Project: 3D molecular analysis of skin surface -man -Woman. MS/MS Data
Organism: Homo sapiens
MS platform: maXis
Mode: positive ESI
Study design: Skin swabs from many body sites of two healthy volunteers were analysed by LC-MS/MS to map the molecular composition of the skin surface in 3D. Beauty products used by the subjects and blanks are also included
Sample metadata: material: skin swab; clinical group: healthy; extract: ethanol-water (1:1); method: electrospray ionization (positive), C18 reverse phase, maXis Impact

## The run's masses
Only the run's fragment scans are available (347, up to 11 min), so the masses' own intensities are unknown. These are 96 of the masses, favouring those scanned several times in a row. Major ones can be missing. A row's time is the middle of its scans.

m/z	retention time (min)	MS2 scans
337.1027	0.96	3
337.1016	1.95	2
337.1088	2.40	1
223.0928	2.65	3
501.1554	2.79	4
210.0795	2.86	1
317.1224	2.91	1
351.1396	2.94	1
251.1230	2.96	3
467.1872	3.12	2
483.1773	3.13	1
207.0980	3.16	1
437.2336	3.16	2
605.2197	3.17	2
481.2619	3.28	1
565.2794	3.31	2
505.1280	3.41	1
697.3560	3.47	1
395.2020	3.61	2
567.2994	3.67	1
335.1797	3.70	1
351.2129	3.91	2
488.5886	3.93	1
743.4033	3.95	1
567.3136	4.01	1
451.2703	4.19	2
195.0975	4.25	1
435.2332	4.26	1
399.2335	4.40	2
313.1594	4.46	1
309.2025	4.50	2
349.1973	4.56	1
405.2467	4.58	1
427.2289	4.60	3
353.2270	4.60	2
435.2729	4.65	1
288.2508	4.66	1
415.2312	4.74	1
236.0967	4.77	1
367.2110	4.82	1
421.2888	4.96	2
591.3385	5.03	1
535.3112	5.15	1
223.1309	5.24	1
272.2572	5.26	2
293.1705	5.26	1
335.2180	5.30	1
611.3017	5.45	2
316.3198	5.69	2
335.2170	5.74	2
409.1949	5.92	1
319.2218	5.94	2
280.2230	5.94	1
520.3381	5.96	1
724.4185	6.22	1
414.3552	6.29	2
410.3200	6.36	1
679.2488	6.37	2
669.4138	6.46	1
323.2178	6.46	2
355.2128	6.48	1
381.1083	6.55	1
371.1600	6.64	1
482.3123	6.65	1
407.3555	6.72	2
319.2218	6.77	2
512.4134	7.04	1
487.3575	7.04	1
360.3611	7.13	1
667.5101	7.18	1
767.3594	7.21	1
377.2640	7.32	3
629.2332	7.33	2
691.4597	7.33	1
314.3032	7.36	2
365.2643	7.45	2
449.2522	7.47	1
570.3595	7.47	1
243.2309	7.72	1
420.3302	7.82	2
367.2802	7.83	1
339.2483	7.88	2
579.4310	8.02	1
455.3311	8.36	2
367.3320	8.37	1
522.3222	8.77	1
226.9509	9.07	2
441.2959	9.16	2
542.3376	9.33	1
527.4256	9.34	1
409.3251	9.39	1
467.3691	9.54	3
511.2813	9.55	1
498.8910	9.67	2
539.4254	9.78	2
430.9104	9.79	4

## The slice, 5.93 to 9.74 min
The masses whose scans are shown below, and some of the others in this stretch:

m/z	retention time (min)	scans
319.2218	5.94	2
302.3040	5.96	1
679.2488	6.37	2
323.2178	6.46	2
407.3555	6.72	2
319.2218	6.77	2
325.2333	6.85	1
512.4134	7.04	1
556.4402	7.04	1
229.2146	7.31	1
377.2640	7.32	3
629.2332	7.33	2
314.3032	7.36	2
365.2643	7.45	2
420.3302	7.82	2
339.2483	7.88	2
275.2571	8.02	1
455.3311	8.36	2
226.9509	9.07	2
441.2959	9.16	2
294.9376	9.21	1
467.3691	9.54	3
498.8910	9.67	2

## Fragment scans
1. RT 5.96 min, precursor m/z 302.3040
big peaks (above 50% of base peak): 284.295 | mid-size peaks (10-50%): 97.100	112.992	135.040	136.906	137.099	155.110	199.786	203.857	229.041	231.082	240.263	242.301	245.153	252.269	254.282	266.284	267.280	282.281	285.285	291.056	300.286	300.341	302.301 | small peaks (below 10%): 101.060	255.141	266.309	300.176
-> Best ion formula, uncertain: C18H40NO2+.

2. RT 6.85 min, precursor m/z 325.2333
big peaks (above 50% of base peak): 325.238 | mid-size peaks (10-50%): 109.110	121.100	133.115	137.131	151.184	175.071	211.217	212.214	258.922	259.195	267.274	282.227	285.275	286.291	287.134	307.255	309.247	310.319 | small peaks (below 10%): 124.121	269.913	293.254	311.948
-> Best ion formula, uncertain: C17H34NaO4+. Another ion of the same compound would help confirm this. Some main peaks are unassigned, so the spectrum may be mixed.

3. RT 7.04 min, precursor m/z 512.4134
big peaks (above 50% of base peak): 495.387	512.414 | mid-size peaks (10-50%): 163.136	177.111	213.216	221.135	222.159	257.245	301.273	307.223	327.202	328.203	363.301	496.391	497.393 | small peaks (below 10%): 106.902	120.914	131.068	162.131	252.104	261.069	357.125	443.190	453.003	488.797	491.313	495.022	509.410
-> [M+NH4]+ of C26H54O8; a weak lead is Dodecylheptaglycol, CCCCCCCCCCCCOCCOCCOCCOCCOCCOCCOCCO or something close to it. Confidence 0.52. Likely class: Organooxygen compounds. A better scan would help confirm this.
Peak formulas, by exact mass: m/z 512.414 C26H58NO8+ precursor; m/z 495.387 C26H55O8+ (loss of NH3); m/z 327.202 C14H31O8+ (loss of C12H27N); m/z 177.111 C8H17O4+

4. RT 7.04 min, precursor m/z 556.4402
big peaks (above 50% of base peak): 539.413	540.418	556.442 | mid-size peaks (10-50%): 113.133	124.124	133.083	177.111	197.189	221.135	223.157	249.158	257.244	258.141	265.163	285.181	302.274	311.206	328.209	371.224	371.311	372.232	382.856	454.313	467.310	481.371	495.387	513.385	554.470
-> Best ion formula, uncertain: C28H62NO9+. Another ion of the same compound would help confirm this.

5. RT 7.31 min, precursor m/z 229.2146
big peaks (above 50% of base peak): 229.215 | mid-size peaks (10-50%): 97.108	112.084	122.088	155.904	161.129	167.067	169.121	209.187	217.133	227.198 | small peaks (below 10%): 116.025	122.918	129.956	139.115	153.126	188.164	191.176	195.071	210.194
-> Best ion formula, uncertain: C14H29O2+. A better scan would help confirm this.

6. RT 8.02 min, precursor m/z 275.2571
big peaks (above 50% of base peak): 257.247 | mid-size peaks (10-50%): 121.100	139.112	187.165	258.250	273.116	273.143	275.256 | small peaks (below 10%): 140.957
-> C16H35O3+; most likely C16H34O3 as [M+H]+. No structure assigned. Confidence 0.82.
Peak formulas, by exact mass: m/z 275.256 C16H35O3+ precursor; m/z 257.247 C16H33O2+ (loss of H2O); m/z 139.112 C9H15O+; m/z 121.100 C9H13+

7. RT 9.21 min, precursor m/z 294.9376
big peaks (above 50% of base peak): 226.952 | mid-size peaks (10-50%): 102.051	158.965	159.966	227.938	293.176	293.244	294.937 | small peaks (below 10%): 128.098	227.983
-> Likely salt cluster ion. Confidence 0.80.

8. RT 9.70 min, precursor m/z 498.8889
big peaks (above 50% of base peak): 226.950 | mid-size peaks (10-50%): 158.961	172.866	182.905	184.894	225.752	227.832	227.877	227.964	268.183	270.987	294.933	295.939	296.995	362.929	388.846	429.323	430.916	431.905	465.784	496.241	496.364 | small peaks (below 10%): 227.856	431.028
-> Likely inorganic or metal-containing ion. Confidence 0.65.

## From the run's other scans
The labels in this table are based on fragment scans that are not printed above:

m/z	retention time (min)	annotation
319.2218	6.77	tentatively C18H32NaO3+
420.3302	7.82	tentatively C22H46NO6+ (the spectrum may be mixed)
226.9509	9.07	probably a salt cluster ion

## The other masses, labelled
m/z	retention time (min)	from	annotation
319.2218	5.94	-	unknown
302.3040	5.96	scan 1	tentatively C18H40NO2+
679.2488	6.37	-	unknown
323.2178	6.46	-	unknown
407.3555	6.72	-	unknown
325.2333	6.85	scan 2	tentatively C17H34NaO4+ (the spectrum may be mixed)
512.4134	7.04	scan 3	tentatively Dodecylheptaglycol or an isomer, C26H54O8 [M+NH4]+, usually a lab contaminant
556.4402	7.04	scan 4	tentatively C28H62NO9+
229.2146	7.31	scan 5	tentatively C14H29O2+
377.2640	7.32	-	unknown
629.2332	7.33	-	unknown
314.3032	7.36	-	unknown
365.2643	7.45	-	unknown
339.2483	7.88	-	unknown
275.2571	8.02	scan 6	probably C16H34O3 [M+H]+
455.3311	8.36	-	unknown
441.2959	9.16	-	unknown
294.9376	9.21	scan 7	probably a salt cluster ion
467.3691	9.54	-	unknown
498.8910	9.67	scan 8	probably an inorganic or metal-containing ion